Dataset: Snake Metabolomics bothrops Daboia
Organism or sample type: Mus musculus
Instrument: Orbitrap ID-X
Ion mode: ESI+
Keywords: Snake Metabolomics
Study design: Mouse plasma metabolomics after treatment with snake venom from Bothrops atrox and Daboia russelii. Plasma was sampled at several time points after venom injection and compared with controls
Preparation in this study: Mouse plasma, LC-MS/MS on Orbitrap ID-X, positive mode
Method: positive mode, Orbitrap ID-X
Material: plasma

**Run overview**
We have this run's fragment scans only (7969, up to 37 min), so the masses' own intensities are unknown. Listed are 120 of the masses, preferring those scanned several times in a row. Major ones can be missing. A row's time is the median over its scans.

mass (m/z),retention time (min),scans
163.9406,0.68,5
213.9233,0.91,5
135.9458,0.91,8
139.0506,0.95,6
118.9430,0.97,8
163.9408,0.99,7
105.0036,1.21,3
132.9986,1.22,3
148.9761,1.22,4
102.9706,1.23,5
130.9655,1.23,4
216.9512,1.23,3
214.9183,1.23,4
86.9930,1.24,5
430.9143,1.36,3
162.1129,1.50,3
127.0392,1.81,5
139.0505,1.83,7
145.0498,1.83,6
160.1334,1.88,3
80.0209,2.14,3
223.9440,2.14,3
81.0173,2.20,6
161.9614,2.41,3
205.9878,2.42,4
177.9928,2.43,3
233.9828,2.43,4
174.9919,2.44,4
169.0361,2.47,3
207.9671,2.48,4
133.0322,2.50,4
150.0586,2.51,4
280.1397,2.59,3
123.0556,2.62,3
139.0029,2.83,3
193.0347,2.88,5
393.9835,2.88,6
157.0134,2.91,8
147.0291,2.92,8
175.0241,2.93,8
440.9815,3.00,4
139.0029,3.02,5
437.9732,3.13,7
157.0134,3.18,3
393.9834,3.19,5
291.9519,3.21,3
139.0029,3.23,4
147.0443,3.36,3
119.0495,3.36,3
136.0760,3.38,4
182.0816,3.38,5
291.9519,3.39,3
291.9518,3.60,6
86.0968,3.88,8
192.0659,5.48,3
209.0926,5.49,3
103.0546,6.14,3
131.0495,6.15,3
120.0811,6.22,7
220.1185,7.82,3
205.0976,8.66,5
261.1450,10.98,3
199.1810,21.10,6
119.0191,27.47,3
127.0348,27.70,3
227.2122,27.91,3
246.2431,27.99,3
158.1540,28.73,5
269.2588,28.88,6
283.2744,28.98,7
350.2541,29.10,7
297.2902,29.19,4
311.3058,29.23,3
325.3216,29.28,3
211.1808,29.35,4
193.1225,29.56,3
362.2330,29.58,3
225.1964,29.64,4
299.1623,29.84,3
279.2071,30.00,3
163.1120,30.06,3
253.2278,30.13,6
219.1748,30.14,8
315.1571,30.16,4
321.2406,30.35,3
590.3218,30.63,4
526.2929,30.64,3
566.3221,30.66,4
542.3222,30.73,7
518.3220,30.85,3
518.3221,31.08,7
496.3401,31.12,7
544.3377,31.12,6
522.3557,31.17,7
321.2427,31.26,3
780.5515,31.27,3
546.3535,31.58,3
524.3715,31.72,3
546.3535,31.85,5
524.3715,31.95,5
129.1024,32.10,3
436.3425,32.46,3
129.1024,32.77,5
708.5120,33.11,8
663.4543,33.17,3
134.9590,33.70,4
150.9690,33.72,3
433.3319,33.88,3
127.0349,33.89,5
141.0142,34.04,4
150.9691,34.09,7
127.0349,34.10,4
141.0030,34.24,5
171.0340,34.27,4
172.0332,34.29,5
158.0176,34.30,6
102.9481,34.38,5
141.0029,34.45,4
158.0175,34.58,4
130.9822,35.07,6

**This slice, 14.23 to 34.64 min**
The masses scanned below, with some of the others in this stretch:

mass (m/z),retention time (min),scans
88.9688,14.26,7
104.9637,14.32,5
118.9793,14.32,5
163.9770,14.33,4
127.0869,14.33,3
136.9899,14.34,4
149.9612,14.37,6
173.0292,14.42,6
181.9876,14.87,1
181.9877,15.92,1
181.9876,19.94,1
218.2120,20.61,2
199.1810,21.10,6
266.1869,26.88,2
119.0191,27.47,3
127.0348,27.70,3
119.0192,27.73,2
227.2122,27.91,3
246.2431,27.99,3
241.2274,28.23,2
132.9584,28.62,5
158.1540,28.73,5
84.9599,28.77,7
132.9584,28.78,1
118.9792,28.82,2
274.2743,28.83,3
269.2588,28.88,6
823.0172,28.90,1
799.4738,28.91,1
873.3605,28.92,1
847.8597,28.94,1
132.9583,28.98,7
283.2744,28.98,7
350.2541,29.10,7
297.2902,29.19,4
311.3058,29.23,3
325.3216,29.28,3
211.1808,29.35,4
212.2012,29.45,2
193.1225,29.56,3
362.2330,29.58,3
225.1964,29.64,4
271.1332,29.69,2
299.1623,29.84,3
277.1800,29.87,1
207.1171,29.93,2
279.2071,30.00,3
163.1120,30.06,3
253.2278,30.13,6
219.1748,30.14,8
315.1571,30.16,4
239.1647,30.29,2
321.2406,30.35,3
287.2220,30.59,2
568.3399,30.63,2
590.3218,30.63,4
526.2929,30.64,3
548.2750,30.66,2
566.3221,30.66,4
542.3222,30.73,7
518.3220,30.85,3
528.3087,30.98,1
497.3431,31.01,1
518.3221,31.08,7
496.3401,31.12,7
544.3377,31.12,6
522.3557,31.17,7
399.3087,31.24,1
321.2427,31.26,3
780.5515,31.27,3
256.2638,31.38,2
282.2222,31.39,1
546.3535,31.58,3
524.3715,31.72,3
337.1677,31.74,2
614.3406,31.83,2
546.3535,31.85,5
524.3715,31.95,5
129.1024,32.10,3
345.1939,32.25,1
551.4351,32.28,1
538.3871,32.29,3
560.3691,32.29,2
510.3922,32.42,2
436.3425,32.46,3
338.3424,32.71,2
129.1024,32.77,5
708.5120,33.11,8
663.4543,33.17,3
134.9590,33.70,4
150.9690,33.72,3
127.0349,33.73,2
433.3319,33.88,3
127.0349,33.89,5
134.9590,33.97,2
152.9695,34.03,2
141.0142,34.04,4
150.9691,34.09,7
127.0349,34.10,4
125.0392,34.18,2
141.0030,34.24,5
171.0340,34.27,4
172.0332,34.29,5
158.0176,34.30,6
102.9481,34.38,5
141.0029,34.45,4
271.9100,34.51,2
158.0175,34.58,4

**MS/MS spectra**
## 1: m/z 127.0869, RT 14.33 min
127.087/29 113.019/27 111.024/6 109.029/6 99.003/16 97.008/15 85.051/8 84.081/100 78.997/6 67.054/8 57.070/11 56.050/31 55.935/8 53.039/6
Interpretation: Precursor loses HNCO to 84.081. C6H11N2O+; most likely C6H10N2O as [M+H]+. No structure assigned. (p = 0.77).
Candidates for C6H10N2O [M+H]+, with the chance of each: C=CC1NC(=O)NC1C (in silico) 14%; 4-ethyl-5,6-dihydro-1H-pyrimidin-2-one, CCC1=NC(=O)NCC1 11%; 5-ethyl-3,4-dihydro-1H-pyrimidin-2-one, CCC1=CNC(=O)NC1 6%; 5,6-dimethyl-3,4-dihydro-1H-pyrimidin-2-one, CC1=C(C)NC(=O)NC1 4%; 3,3a,4,5,6,6a-hexahydro-1H-cyclopenta[d]imidazol-2-one, O=C1NC2CCCC2N1 3%; something else 62%

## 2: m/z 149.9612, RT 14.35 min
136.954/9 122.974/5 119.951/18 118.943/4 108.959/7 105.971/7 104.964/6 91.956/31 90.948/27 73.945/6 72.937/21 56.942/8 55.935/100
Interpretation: Reads as inorganic or metal-containing ion. (p = 0.80)

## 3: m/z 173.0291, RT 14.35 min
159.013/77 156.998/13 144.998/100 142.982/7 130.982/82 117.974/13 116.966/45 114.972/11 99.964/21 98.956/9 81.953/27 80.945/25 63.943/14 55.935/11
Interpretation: Reads as inorganic or metal-containing ion. (p = 0.80)

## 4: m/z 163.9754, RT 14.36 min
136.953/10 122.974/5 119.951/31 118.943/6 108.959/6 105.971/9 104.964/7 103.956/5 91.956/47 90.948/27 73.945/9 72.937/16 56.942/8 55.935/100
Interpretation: Reads as inorganic or metal-containing ion. (p = 0.80)

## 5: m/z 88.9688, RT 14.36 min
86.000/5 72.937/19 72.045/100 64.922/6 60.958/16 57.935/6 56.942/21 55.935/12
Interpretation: Reads as inorganic or metal-containing ion. (p = 0.80)

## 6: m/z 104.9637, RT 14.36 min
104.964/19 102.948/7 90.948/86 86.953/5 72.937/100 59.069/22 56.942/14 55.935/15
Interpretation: Reads as inorganic or metal-containing ion. (p = 0.80)

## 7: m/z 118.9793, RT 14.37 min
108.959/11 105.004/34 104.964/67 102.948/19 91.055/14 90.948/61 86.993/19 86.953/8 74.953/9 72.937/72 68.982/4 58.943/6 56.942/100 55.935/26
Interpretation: Reads as inorganic or metal-containing ion. (p = 0.80)

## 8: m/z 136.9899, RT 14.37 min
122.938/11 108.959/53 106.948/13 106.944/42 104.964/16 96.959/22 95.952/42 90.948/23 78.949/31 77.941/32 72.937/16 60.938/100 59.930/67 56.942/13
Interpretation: Reads as inorganic or metal-containing ion. (p = 0.80)

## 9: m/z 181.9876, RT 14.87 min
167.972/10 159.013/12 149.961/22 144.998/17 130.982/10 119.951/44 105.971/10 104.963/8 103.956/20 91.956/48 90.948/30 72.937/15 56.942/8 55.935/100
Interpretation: Reads as inorganic or metal-containing ion. (p = 0.80)

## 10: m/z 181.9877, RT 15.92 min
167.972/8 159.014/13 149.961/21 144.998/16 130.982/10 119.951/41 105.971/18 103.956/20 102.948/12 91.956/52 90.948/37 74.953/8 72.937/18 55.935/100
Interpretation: Reads as inorganic or metal-containing ion. (p = 0.80)

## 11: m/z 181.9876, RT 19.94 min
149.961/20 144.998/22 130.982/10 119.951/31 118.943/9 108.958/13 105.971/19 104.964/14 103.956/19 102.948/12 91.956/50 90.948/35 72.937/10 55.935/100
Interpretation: Reads as inorganic or metal-containing ion. (p = 0.80)

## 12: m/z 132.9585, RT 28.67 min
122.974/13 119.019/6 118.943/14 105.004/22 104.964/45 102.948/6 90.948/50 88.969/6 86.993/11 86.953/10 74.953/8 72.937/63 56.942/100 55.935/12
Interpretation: Reads as inorganic or metal-containing ion. (p = 0.80)

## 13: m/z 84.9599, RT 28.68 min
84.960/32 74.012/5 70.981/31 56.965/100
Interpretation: Probably not a sample metabolite as such: calcium adduct ion, CaCHO2+. A better scan would help confirm this. (p = 0.92)

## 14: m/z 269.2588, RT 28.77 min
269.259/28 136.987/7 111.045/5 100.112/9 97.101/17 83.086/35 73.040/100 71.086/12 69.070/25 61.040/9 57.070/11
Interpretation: C16H33N2O+; most likely C16H32N2O as [M+H]+. No structure assigned. (p = 0.81)

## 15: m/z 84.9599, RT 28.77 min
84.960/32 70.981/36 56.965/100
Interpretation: Probably not a sample metabolite as such: calcium adduct ion, CaCHO2+. A better scan would help confirm this. (p = 0.92)

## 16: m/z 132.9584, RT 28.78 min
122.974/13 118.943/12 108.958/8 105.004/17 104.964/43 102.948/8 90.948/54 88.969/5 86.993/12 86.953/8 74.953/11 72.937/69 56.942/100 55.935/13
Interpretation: Reads as inorganic or metal-containing ion. (p = 0.80)

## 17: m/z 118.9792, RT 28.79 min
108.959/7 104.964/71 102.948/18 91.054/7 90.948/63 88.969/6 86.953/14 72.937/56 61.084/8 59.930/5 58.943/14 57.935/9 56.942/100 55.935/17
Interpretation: Reads as inorganic or metal-containing ion. (p = 0.80)

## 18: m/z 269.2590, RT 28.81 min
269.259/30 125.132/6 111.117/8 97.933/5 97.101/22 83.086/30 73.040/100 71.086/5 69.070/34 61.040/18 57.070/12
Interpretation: C16H33N2O+; most likely C16H32N2O as [M+H]+. No structure assigned. (p = 0.81)

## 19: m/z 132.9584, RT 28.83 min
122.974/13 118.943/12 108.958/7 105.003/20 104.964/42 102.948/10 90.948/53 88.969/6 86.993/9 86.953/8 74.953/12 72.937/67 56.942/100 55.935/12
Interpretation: Reads as inorganic or metal-containing ion. (p = 0.80)

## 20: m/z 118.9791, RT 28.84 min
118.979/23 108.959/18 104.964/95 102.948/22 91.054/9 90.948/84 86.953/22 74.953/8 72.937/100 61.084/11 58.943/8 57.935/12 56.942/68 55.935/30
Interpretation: Reads as inorganic or metal-containing ion. (p = 0.80)

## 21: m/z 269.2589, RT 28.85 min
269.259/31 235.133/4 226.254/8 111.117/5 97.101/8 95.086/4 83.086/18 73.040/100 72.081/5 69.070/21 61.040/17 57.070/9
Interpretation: C16H33N2O+; most likely C16H32N2O as [M+H]+. No structure assigned. (p = 0.82)

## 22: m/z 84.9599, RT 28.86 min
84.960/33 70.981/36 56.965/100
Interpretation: Probably not a sample metabolite as such: calcium adduct ion, CaCHO2+. A better scan would help confirm this. (p = 0.92)

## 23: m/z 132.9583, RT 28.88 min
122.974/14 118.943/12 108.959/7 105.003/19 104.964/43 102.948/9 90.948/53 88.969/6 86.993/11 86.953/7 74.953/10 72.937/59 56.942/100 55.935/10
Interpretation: Reads as inorganic or metal-containing ion. (p = 0.80)

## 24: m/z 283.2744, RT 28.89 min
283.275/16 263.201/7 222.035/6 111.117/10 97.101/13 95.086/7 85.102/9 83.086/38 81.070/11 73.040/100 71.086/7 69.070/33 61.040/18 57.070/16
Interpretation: C17H35N2O+; most likely C17H34N2O as [M+H]+. No structure assigned. (p = 0.83).
Candidates for C17H34N2O [M+H]+, with the chance of each: [(Z)-hexadec-7-enyl]urea, CCCCCCCCC=CCCCCCCNC(N)=O 31%; something else 69%

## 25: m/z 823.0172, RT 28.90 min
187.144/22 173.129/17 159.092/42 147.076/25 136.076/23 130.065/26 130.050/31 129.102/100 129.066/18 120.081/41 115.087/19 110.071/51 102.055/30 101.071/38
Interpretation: Formula: undetermined. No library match.

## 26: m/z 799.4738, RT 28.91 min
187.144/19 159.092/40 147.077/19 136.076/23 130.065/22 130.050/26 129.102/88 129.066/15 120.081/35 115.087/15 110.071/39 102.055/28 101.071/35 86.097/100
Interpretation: Formula: undetermined. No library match.

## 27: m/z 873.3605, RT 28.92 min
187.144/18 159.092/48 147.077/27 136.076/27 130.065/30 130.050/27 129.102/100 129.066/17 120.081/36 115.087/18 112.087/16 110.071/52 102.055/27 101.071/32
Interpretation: Formula: undetermined. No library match.

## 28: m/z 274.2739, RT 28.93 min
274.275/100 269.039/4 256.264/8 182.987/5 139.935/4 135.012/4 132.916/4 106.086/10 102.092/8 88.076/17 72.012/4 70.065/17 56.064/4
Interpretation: Precursor loses H2O to 256.264. [M+H]+ of C16H35NO2; a weak lead is Lauryldiethanolamine, CCCCCCCCCCCCN(CCO)CCO or something close to it. (p = 0.56)

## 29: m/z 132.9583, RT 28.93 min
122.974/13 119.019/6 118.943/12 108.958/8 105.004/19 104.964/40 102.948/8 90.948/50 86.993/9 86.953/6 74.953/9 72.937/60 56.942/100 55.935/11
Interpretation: Reads as inorganic or metal-containing ion. (p = 0.80)

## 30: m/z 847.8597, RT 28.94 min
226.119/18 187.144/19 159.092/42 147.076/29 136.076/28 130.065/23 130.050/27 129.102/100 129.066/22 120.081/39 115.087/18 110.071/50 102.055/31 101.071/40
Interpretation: Formula: undetermined. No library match.

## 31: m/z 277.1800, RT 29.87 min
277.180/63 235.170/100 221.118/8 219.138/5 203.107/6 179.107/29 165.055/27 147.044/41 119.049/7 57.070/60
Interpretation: Precursor loses C2H2O to 235.170. C17H25O3+; most likely C17H24O3 as [M+H]+. No structure assigned. (p = 0.77).
Candidates for C17H24O3 [M+H]+, with the chance of each: (2,6-ditert-butyl-4-formylphenyl) acetate, CC(=O)Oc1c(C(C)(C)C)cc(C=O)cc1C(C)(C)C 38%; (2,4-ditert-butyl-6-formylphenyl) acetate, CC(=O)Oc1c(C=O)cc(C(C)(C)C)cc1C(C)(C)C 5%; (3,6-ditert-butyl-2-formylphenyl) acetate, CC(=O)Oc1c(C(C)(C)C)ccc(C(C)(C)C)c1C=O 3%; CC(=O)OC=C1C=C(C(C)(C)C)C(=O)C(C(C)(C)C)=C1 3%; something else 51%

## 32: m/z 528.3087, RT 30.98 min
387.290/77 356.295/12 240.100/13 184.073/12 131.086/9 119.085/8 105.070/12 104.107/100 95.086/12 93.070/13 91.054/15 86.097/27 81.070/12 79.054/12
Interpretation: Precursor loses C2H8NO4P to 387.290. Best ion formula, uncertain: C27H47NO7P+. (p = 0.65)

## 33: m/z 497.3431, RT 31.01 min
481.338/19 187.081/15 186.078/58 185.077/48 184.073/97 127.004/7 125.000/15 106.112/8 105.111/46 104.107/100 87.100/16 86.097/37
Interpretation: Ion formula C24H51NO7P+; adduct and structure open. (p = 0.98) Likely class: Glycerophospholipids. The selected precursor is its M+1 isotope peak.

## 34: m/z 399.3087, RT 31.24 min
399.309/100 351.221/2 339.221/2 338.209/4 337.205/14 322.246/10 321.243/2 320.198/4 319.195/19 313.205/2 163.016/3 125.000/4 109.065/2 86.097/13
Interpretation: Formula: undetermined. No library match.

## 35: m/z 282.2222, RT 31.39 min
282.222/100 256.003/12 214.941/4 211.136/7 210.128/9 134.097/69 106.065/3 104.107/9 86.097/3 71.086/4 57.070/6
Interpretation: Likely DBDPA, CC(C)(C)c1ccc(Nc2ccc(C(C)(C)C)cc2)cc1 or a close isomer (C20H27N, [M+H]+). (p = 0.70). Likely class: Benzene and substituted derivatives.
Candidates for C20H27N [M+H]+, with the chance of each: DBDPA, CC(C)(C)c1ccc(Nc2ccc(C(C)(C)C)cc2)cc1 47%; something else 53%

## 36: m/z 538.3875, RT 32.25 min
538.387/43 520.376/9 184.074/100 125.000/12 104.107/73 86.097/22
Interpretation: Fragments are those of a lysophosphatidylcholine. Mass fits LPC 19:0, C27H56NO7P, as [M+H]+.

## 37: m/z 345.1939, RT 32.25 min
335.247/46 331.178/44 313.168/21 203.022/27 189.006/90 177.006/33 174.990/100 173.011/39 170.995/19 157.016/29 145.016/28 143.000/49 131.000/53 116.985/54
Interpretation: Precursor loses CH4O to 313.168. Formula: undetermined. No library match.

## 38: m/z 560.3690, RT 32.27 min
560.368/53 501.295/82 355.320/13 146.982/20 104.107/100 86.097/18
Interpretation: Comes out with scan 36, and the two masses fit one molecule, C27H56NO7P, as [M+H]+ there and [M+Na]+ here. Precursor loses C3H9N to 501.295. Tentatively the lipid LPC 19:0 (C27H56NO7P, [M+Na]+). (p = 0.50)

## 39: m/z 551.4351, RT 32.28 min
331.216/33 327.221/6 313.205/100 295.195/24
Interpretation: Ranked ion formulas (unconfirmed): C32H60N2O3P+, score 0.77. Top candidate: [M+H]+ of C32H59N2O3P. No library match.

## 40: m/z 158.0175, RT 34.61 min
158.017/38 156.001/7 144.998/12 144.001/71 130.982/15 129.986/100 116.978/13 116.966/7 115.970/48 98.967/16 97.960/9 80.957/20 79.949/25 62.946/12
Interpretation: Reads as inorganic or metal-containing ion. (p = 0.80)

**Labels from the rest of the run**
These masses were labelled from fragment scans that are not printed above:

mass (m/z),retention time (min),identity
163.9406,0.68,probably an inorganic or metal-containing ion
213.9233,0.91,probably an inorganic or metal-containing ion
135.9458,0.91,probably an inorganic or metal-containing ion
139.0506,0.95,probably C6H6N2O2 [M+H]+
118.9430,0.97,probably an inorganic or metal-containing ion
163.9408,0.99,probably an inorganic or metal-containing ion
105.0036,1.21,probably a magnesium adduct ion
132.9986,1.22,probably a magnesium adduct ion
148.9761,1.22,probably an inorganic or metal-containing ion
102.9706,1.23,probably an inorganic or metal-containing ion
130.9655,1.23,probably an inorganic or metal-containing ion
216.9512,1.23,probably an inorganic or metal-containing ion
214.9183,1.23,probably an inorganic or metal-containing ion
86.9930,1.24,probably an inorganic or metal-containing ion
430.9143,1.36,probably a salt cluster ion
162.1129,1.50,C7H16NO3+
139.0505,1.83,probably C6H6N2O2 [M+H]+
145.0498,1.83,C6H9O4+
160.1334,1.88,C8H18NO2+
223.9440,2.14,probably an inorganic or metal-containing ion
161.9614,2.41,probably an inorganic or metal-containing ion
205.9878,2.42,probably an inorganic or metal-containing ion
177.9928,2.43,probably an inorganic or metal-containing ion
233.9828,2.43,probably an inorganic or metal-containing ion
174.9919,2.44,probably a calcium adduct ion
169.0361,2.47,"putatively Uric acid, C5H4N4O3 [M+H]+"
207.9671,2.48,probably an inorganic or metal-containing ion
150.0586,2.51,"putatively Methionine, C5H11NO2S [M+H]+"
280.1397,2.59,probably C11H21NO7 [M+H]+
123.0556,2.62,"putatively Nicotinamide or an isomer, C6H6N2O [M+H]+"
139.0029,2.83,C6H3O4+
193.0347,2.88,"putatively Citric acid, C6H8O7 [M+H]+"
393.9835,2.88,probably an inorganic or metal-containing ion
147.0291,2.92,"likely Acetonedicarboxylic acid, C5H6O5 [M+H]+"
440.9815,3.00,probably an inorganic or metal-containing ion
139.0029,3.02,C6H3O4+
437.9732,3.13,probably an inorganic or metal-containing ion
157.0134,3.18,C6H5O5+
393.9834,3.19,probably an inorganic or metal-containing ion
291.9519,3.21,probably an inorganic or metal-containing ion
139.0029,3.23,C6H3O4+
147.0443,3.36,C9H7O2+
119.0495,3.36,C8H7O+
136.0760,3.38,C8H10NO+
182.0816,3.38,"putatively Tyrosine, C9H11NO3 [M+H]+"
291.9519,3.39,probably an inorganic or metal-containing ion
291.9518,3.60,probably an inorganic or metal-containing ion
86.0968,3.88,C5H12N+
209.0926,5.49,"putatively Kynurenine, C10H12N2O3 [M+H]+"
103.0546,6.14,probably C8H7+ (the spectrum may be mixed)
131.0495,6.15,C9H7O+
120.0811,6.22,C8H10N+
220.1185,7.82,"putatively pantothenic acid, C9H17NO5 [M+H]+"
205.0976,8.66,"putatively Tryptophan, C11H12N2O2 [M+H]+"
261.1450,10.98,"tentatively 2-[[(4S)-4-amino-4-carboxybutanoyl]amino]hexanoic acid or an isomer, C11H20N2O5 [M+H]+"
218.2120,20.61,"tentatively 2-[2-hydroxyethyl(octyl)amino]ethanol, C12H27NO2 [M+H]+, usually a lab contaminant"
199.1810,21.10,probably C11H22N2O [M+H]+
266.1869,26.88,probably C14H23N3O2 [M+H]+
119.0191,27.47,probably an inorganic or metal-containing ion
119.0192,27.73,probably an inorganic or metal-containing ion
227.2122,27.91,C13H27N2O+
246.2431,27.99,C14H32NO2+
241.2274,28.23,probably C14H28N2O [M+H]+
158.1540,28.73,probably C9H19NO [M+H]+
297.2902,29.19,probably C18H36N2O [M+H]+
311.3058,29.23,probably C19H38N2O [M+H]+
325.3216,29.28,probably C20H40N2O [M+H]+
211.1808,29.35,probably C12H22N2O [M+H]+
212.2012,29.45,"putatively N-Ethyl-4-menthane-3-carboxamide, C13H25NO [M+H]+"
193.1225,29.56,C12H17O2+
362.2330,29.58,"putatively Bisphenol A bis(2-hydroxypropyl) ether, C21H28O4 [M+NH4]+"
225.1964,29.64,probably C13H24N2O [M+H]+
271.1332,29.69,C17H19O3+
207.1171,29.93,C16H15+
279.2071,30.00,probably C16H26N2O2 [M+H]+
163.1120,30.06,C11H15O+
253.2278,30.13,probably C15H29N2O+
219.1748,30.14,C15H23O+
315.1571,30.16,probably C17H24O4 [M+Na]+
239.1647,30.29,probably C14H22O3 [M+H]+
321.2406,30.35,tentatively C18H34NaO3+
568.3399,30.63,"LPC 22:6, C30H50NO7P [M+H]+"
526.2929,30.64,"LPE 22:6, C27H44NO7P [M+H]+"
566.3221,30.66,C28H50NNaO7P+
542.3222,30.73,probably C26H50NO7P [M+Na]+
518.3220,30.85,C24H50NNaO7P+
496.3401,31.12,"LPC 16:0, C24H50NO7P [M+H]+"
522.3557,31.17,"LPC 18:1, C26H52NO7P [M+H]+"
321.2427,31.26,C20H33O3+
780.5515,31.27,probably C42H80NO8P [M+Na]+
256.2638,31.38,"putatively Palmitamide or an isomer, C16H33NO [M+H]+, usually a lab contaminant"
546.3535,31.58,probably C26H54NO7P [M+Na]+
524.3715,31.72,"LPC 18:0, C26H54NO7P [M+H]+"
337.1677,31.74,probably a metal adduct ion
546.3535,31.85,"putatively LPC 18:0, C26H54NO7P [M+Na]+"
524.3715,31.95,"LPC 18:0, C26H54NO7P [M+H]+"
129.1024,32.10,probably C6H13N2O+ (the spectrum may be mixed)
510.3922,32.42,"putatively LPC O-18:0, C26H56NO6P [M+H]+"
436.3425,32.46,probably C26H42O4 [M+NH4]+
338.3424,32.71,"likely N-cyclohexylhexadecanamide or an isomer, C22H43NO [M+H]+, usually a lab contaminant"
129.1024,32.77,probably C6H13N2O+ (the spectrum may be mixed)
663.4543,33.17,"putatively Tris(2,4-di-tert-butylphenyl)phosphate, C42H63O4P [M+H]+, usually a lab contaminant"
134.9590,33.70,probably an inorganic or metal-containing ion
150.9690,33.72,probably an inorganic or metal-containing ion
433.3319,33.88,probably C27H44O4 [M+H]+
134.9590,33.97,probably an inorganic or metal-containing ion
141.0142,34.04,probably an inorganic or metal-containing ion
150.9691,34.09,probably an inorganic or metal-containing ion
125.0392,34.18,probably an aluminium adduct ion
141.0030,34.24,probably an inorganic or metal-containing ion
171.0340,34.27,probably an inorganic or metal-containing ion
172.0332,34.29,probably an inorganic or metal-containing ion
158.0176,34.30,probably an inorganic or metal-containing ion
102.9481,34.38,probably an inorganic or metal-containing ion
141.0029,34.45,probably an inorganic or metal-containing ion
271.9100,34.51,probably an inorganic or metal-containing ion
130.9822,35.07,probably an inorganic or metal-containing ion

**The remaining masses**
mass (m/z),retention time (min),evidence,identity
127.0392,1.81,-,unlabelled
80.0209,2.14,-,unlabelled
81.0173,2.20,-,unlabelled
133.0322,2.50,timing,probably [M+H-NH3]+ of the molecule that gives 150.0586 (putatively Methionine)
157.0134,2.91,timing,probably [M+H-2H2O]+ of the molecule that gives 193.0347 (putatively Citric acid)
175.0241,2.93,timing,probably [M+H-H2O]+ of the molecule that gives 193.0347 (putatively Citric acid)
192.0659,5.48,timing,probably [M+H-NH3]+ of the molecule that gives 209.0926 (putatively Kynurenine)
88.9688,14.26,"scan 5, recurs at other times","probably an inorganic or metal-containing ion (perhaps background, or a peak's tail)"
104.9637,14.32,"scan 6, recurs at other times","probably an inorganic or metal-containing ion (perhaps background, or a peak's tail)"
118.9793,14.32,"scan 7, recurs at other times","probably an inorganic or metal-containing ion (perhaps background, or a peak's tail)"
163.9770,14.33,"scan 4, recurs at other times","probably an inorganic or metal-containing ion (perhaps background, or a peak's tail)"
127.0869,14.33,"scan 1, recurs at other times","probably C6H10N2O [M+H]+ (perhaps background, or a peak's tail)"
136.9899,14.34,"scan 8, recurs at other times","probably an inorganic or metal-containing ion (perhaps background, or a peak's tail)"
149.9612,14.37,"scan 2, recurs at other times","probably an inorganic or metal-containing ion (perhaps background, or a peak's tail)"
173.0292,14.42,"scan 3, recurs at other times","probably an inorganic or metal-containing ion (perhaps background, or a peak's tail)"
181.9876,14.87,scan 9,probably an inorganic or metal-containing ion
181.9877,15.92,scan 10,probably an inorganic or metal-containing ion
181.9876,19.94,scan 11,probably an inorganic or metal-containing ion
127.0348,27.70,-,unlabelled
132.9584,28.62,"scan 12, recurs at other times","probably an inorganic or metal-containing ion (perhaps background, or a peak's tail)"
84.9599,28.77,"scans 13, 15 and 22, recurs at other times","probably a calcium adduct ion (perhaps background, or a peak's tail)"
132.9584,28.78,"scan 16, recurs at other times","probably an inorganic or metal-containing ion (perhaps background, or a peak's tail)"
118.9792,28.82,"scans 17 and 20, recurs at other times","probably an inorganic or metal-containing ion (perhaps background, or a peak's tail)"
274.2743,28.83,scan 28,"tentatively Lauryldiethanolamine or an isomer, C16H35NO2 [M+H]+, usually a lab contaminant"
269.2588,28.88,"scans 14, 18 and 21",probably C16H32N2O [M+H]+
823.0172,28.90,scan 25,unlabelled
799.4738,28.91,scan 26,unlabelled
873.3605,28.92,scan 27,unlabelled
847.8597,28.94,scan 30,unlabelled
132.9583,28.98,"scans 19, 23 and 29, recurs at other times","probably an inorganic or metal-containing ion (perhaps background, or a peak's tail)"
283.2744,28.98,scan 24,probably C17H34N2O [M+H]+
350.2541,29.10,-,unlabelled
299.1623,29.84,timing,probably [M+Na]+ of the molecule that gives 277.1800 (C17H24O3)
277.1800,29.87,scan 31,probably C17H24O3 [M+H]+
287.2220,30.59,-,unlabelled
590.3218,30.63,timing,probably [M+Na]+ of the molecule that gives 568.3399 (LPC 22:6)
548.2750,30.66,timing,probably [M+Na]+ of the molecule that gives 526.2929 (LPE 22:6)
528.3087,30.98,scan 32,tentatively C27H47NO7P+
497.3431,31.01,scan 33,perhaps an isotope peak of C24H51NO7P+
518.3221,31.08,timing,probably [M+Na]+ of the molecule that gives 496.3401 (LPC 16:0)
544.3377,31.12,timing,probably [M+Na]+ of the molecule that gives 522.3557 (LPC 18:1)
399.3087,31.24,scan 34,unlabelled
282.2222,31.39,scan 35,"likely DBDPA or an isomer, C20H27N [M+H]+, usually a lab contaminant"
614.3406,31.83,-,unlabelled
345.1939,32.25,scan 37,unlabelled
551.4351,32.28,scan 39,unlabelled
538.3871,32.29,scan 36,"LPC 19:0, C27H56NO7P [M+H]+"
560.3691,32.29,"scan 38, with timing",probably [M+Na]+ of the molecule that gives 538.3871 (LPC 19:0)
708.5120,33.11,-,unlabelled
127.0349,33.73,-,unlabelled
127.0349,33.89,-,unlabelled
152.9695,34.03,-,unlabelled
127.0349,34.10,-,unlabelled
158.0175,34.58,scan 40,probably an inorganic or metal-containing ion

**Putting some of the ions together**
- At 2.51 min, 2 masses probably come from one molecule, putatively Methionine (C5H11NO2S): 150.0586 [M+H]+ and 133.0322 [M+H-NH3]+.
- At 2.88 min, 3 masses probably come from one molecule, putatively Citric acid (C6H8O7): 193.0347 [M+H]+, 175.0241 [M+H-H2O]+ and 157.0134 [M+H-2H2O]+.
- At 5.49 min, 2 masses probably come from one molecule, putatively Kynurenine (C10H12N2O3): 209.0926 [M+H]+ and 192.0659 [M+H-NH3]+.
- At 29.87 min, 2 masses probably come from one molecule, C17H24O3: 277.1800 [M+H]+ and 299.1623 [M+Na]+.
- At 30.63 min, 2 masses probably come from one molecule, LPC 22:6 (C30H50NO7P): 568.3399 [M+H]+ and 590.3218 [M+Na]+.
- At 30.64 min, 2 masses probably come from one molecule, LPE 22:6 (C27H44NO7P): 526.2929 [M+H]+ and 548.2750 [M+Na]+.
- At 31.12 min, 2 masses probably come from one molecule, LPC 16:0 (C24H50NO7P): 496.3401 [M+H]+ and 518.3221 [M+Na]+.
- At 31.17 min, 2 masses probably come from one molecule, LPC 18:1 (C26H52NO7P): 522.3557 [M+H]+ and 544.3377 [M+Na]+.
- At 32.29 min, 2 masses probably come from one molecule, LPC 19:0 (C27H56NO7P): 538.3871 [M+H]+ and 560.3691 [M+Na]+.